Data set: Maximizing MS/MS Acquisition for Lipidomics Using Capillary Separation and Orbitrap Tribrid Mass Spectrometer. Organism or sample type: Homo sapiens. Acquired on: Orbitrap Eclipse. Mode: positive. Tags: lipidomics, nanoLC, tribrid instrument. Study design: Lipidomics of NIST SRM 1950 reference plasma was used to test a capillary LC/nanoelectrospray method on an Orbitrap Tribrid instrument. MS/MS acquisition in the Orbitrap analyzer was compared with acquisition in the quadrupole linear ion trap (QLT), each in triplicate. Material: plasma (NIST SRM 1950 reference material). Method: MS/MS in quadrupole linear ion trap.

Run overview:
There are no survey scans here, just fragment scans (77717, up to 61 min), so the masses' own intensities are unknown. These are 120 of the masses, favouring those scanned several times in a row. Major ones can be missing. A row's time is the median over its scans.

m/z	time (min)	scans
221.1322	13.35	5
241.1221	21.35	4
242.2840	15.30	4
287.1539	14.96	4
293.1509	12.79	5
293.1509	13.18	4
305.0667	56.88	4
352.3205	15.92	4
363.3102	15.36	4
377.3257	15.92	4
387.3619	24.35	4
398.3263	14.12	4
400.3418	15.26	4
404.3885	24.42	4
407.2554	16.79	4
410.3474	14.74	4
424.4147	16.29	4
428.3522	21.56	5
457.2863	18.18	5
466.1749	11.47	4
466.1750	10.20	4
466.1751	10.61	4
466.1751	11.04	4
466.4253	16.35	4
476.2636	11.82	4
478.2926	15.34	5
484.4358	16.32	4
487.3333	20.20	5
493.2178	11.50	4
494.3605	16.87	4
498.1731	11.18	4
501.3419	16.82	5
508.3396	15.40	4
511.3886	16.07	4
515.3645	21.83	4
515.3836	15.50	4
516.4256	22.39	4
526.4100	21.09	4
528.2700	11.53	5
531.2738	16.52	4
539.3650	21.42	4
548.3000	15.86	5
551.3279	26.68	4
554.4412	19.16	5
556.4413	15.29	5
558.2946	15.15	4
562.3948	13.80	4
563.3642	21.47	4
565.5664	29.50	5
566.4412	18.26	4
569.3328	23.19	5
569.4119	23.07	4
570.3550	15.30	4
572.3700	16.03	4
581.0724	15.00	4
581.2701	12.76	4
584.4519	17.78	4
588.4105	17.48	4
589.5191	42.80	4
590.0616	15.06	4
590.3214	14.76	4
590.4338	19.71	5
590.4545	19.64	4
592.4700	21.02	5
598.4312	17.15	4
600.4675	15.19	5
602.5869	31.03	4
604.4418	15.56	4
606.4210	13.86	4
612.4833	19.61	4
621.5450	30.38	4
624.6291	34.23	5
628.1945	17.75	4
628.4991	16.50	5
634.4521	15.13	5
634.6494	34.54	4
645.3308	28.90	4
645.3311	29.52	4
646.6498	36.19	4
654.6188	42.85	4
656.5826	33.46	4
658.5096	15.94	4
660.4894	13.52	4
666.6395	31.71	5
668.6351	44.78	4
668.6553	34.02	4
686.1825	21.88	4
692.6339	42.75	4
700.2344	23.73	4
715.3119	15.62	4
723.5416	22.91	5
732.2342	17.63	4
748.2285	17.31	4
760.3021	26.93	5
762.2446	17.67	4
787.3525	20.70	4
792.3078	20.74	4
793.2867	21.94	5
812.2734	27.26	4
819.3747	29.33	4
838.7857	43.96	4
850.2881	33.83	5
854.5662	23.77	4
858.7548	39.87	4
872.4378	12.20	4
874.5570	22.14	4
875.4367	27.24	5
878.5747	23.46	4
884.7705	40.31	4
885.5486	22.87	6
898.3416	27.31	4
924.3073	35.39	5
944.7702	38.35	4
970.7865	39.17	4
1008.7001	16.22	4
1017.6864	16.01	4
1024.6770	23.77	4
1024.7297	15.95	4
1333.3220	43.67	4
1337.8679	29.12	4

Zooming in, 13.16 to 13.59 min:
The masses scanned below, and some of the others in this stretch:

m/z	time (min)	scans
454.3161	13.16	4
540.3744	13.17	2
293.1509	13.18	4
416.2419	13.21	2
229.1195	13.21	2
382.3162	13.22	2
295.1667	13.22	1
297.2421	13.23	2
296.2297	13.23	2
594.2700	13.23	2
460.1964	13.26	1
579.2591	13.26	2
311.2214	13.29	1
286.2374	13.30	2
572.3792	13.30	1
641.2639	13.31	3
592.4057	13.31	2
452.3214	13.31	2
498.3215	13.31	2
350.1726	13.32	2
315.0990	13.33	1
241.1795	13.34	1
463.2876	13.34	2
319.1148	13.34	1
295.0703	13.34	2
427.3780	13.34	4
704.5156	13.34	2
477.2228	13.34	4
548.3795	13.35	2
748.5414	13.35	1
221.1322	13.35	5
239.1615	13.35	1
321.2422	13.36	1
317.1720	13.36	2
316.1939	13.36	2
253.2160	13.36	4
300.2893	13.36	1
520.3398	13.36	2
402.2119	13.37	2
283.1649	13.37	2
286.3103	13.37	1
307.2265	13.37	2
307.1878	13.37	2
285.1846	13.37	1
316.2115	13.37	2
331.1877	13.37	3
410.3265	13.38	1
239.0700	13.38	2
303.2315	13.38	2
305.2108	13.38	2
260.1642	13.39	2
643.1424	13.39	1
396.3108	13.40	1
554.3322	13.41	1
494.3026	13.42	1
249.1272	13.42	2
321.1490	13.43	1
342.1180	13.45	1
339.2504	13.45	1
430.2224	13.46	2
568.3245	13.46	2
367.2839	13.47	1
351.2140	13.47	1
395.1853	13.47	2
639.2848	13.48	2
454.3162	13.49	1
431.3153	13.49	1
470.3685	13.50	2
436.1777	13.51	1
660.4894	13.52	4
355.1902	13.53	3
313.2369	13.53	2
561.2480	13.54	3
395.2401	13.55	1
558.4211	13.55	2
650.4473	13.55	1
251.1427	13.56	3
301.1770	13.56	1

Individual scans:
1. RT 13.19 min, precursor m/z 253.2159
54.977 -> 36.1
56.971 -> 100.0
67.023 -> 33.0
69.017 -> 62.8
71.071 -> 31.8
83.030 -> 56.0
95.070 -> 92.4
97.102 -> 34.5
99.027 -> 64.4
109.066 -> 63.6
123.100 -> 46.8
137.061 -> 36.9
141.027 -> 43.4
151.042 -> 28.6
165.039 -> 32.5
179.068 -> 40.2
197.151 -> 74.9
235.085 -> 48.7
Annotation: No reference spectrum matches. No confident formula.

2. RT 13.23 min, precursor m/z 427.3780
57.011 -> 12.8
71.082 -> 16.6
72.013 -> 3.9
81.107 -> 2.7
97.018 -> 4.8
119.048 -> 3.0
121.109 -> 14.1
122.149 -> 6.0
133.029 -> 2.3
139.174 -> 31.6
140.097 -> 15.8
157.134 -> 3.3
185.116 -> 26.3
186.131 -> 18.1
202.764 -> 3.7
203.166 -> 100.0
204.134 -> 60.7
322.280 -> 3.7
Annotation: Best ion formula, uncertain: C26H51O4+.

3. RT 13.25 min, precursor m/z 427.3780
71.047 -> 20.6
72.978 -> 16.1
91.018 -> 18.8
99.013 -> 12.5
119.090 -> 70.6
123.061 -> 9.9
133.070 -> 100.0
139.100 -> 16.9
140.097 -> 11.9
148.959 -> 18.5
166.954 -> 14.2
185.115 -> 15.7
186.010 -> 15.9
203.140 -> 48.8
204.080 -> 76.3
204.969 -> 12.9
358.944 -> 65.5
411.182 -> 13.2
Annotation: The ion is C26H51O4+. A better scan would help confirm this. Much of the strong signal is not assigned to this ion.

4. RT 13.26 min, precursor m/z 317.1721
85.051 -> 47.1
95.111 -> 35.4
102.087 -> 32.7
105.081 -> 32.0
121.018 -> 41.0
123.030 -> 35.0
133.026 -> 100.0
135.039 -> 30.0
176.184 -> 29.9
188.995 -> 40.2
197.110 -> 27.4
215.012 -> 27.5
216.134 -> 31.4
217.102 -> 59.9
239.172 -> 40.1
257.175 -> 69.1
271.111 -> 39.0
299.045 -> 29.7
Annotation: Best ion formula, uncertain: C17H26NaO4+. Another ion of the same compound would help confirm this.

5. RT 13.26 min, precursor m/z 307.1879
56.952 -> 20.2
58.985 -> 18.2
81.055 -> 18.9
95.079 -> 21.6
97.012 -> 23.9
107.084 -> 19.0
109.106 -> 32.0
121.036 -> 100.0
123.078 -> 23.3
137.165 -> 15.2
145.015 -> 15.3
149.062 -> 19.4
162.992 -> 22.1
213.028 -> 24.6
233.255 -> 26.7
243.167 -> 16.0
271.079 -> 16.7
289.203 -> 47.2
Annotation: Best ion formula, uncertain: C16H28NaO4+. The call may need more than this one scan.

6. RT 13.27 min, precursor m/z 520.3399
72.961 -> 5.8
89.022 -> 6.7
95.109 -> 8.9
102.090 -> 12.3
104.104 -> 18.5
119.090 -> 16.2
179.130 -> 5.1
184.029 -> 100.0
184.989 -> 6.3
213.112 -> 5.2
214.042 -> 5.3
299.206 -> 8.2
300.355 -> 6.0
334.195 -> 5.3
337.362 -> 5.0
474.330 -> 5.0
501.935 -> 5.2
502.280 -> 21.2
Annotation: Best ion formula, uncertain: C26H51NO7P+. A better scan would help confirm this.

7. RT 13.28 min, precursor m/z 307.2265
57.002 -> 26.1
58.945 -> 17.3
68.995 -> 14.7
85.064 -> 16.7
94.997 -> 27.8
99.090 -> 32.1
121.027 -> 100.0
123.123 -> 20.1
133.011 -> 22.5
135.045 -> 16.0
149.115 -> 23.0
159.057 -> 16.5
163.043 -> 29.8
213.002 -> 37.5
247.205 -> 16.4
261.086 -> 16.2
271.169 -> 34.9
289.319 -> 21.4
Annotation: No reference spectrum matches. No confident formula. Precursor loses C2H4O2 to 247.205.

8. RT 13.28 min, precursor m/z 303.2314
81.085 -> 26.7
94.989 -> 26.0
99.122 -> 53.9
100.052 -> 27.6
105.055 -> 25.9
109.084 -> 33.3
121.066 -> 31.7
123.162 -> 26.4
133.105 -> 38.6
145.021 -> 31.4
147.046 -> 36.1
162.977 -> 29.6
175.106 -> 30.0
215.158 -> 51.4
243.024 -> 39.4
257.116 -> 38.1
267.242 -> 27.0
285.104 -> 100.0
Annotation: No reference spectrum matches. No confident formula.

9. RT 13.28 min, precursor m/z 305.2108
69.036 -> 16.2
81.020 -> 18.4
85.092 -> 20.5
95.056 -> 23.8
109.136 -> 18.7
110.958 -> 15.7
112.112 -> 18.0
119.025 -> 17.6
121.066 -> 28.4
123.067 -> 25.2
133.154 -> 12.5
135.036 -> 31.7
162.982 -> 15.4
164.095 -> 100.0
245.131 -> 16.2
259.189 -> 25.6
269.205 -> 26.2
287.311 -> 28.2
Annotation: Best ion formula, uncertain: C19H29O3+. A better scan would help confirm this. Much of the strong signal is not assigned to this ion.

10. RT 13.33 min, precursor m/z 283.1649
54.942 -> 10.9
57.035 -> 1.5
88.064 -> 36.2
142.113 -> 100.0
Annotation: Best ion formula, uncertain: C14H23N2O4+. A better scan would help confirm this. Much of the strong signal is not assigned to this ion.

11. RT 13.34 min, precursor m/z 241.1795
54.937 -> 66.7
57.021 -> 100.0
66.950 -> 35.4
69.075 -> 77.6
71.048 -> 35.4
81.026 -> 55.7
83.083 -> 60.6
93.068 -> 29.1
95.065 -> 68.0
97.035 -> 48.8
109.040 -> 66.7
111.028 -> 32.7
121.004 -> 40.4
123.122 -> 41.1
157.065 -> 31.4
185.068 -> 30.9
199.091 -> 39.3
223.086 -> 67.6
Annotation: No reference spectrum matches. No confident formula.

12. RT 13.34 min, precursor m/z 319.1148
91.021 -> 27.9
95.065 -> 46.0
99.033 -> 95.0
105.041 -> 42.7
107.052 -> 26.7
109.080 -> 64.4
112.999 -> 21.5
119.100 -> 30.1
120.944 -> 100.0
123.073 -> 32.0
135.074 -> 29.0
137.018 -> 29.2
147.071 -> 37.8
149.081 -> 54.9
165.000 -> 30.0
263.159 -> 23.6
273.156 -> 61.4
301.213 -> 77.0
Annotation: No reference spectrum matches. No confident formula.

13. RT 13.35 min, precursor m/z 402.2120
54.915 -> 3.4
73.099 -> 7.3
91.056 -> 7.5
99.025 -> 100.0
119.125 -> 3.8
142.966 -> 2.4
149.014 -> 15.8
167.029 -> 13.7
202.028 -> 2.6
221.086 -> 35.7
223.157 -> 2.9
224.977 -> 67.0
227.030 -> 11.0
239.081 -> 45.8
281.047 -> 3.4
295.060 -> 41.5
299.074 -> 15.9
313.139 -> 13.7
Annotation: Reads as siloxane background ion. A better scan would help confirm this.

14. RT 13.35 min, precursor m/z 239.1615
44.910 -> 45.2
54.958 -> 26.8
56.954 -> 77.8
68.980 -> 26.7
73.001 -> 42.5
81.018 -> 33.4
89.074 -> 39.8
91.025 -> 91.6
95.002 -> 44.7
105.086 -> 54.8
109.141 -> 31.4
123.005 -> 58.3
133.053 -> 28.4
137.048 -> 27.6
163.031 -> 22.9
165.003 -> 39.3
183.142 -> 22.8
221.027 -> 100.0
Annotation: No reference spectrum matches. No confident formula.

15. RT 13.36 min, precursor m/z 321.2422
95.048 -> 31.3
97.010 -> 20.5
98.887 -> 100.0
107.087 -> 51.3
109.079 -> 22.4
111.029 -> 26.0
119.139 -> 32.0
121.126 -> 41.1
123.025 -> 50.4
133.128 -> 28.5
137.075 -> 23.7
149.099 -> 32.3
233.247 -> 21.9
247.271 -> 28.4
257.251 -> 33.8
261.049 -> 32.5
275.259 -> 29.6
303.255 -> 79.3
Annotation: Best ion formula, uncertain: C20H33O3+.

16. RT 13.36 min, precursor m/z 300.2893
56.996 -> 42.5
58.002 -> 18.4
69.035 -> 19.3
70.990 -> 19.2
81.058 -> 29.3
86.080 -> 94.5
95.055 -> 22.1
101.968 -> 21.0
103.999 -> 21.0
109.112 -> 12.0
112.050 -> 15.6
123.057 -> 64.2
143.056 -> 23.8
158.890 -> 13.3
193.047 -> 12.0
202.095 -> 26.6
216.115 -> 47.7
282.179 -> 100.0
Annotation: Best ion formula, uncertain: C18H38NO2+. Much of the strong signal is not assigned to this ion.

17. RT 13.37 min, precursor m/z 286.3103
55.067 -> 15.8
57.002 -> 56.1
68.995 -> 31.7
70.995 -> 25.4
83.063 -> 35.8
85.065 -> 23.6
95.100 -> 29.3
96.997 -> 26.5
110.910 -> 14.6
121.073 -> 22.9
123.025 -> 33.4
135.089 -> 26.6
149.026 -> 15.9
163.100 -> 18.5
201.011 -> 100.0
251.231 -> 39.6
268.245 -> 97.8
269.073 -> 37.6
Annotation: Best ion formula, uncertain: C18H40NO+. Much of the strong signal is not assigned to this ion.

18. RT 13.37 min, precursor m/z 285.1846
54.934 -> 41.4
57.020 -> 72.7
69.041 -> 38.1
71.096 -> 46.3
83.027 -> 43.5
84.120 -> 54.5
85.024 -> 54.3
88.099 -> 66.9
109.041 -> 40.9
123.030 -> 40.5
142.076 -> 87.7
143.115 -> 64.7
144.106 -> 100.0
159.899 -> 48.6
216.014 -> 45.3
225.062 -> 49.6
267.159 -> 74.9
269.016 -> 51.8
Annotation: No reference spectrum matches. No confident formula.

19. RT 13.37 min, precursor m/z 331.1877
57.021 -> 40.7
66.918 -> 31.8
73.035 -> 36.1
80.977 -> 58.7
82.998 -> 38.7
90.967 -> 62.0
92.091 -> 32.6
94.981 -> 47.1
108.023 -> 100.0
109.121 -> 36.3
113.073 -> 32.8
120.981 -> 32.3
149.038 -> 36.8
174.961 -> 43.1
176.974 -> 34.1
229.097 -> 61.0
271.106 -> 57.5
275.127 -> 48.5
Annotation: Best ion formula, uncertain: C18H28NaO4+. A better scan would help confirm this. Much of the strong signal is not assigned to this ion.

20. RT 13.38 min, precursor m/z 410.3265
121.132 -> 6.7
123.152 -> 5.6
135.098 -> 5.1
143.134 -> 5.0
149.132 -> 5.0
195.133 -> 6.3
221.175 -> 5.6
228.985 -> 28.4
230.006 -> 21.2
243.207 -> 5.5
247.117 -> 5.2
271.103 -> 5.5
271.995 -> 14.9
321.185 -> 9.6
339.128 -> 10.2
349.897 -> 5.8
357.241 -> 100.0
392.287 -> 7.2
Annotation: Best ion formula, uncertain: C24H44NO4+. Much of the strong signal is not assigned to this ion.

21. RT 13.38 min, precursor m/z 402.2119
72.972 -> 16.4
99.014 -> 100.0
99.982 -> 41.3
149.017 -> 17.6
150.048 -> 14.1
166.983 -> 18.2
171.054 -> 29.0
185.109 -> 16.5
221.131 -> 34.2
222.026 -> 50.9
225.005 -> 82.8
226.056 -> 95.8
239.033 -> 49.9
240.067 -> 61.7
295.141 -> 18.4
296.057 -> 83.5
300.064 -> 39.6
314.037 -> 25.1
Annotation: Reads as siloxane background ion. A better scan would help confirm this.

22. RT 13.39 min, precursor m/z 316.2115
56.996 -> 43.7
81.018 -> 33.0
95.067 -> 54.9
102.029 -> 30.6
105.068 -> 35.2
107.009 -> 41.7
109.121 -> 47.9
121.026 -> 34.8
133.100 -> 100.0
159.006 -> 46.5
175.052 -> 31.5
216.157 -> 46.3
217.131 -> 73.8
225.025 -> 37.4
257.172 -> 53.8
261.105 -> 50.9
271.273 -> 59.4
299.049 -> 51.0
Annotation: Best ion formula, uncertain: C16H30NO5+. Much of the strong signal is not assigned to this ion.

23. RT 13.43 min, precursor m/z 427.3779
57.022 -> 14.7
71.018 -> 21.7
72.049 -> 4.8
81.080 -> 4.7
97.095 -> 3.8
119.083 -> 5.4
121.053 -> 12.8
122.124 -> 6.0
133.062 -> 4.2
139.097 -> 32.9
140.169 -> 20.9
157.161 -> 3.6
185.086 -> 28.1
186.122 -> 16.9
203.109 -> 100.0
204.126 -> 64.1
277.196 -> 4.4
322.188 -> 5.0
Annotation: Best ion formula, uncertain: C26H51O4+. A better scan would help confirm this. Much of the strong signal is not assigned to this ion.

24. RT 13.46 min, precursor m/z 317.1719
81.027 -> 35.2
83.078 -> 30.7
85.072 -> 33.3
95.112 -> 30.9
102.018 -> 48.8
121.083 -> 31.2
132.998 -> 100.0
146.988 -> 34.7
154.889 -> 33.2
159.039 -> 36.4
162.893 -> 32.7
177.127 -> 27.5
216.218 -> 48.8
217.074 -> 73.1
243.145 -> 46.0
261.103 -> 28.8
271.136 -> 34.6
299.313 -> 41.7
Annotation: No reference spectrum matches. No confident formula.

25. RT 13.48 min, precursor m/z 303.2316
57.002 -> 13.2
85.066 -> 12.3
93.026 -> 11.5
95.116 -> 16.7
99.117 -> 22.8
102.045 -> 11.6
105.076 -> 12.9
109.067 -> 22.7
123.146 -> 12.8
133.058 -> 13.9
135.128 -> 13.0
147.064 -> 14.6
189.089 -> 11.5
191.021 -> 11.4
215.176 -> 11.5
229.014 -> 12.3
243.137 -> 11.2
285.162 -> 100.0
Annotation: Best ion formula, uncertain: C20H31O2+.

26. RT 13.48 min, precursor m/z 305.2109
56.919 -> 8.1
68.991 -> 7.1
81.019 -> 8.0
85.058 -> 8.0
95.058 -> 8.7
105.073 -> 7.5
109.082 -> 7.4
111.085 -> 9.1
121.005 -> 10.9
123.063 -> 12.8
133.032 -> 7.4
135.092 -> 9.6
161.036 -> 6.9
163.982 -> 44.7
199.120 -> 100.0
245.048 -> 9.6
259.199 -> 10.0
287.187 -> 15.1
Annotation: Best ion formula, uncertain: C19H29O3+. A better scan would help confirm this. Much of the strong signal is not assigned to this ion.

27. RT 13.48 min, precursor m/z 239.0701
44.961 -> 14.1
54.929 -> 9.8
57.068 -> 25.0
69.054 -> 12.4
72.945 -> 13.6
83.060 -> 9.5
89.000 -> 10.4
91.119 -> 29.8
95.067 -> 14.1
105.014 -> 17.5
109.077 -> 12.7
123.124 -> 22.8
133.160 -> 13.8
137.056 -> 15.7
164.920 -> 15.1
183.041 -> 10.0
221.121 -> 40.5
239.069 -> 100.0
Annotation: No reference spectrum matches. No confident formula.

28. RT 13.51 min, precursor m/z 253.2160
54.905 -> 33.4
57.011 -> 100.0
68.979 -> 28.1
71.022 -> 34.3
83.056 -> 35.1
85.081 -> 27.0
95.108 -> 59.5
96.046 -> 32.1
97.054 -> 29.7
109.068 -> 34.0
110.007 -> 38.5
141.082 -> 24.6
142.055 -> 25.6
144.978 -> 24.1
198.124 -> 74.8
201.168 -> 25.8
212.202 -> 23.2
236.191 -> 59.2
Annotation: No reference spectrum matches. No confident formula.

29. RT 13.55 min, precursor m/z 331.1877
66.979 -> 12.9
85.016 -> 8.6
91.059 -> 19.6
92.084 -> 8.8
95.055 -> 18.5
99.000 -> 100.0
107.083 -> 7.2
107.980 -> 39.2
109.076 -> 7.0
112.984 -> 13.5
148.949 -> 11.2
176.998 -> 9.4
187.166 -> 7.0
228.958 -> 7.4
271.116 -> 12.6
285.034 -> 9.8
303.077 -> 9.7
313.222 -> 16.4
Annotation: Best ion formula, uncertain: C18H28NaO4+.

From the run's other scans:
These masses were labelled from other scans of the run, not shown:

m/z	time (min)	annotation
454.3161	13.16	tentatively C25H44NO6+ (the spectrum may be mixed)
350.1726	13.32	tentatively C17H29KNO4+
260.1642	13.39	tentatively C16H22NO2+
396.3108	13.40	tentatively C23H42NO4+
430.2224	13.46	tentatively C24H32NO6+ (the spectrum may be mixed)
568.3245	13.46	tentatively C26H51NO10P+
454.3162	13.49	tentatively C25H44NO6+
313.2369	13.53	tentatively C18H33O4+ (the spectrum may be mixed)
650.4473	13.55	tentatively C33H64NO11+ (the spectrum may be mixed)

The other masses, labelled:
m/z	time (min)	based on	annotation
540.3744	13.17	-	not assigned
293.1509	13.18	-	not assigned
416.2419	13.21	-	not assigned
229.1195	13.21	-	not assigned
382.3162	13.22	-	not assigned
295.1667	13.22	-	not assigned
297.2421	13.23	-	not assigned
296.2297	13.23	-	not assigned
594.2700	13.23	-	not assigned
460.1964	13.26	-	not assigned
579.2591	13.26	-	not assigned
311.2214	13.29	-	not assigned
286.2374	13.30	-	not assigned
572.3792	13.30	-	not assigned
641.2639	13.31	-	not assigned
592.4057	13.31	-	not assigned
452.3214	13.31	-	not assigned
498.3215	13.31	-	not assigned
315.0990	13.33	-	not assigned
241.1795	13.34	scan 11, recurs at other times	not assigned (perhaps background, or a peak's tail)
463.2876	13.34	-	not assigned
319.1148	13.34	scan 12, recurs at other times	not assigned (perhaps background, or a peak's tail)
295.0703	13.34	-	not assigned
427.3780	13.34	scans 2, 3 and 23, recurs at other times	tentatively C26H51O4+ (perhaps background, or a peak's tail)
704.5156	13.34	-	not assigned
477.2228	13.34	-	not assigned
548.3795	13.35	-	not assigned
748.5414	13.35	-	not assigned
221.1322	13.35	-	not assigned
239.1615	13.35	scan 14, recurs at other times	not assigned (perhaps background, or a peak's tail)
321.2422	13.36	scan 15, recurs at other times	tentatively C20H33O3+ (perhaps background, or a peak's tail)
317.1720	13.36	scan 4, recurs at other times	tentatively C17H26NaO4+ (perhaps background, or a peak's tail)
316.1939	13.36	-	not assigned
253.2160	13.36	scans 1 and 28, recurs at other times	not assigned (perhaps background, or a peak's tail)
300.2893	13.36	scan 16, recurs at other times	tentatively C18H38NO2+ (the spectrum may be mixed) (perhaps background, or a peak's tail)
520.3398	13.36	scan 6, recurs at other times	tentatively C26H51NO7P+ (perhaps background, or a peak's tail)
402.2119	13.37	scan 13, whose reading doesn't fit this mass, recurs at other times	not assigned (perhaps background, or a peak's tail)
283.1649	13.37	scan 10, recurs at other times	tentatively C14H23N2O4+ (the spectrum may be mixed) (perhaps background, or a peak's tail)
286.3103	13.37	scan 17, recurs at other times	tentatively C18H40NO+ (the spectrum may be mixed) (perhaps background, or a peak's tail)
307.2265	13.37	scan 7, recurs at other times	not assigned (perhaps background, or a peak's tail)
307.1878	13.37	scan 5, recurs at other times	tentatively C16H28NaO4+ (perhaps background, or a peak's tail)
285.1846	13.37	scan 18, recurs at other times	not assigned (perhaps background, or a peak's tail)
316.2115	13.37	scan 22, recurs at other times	tentatively C16H30NO5+ (the spectrum may be mixed) (perhaps background, or a peak's tail)
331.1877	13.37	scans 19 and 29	tentatively C18H28NaO4+ (the spectrum may be mixed)
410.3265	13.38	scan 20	tentatively C24H44NO4+ (the spectrum may be mixed)
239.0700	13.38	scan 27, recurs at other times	not assigned (perhaps background, or a peak's tail)
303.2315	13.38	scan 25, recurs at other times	tentatively C20H31O2+ (perhaps background, or a peak's tail)
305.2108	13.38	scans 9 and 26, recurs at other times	tentatively C19H29O3+ (the spectrum may be mixed) (perhaps background, or a peak's tail)
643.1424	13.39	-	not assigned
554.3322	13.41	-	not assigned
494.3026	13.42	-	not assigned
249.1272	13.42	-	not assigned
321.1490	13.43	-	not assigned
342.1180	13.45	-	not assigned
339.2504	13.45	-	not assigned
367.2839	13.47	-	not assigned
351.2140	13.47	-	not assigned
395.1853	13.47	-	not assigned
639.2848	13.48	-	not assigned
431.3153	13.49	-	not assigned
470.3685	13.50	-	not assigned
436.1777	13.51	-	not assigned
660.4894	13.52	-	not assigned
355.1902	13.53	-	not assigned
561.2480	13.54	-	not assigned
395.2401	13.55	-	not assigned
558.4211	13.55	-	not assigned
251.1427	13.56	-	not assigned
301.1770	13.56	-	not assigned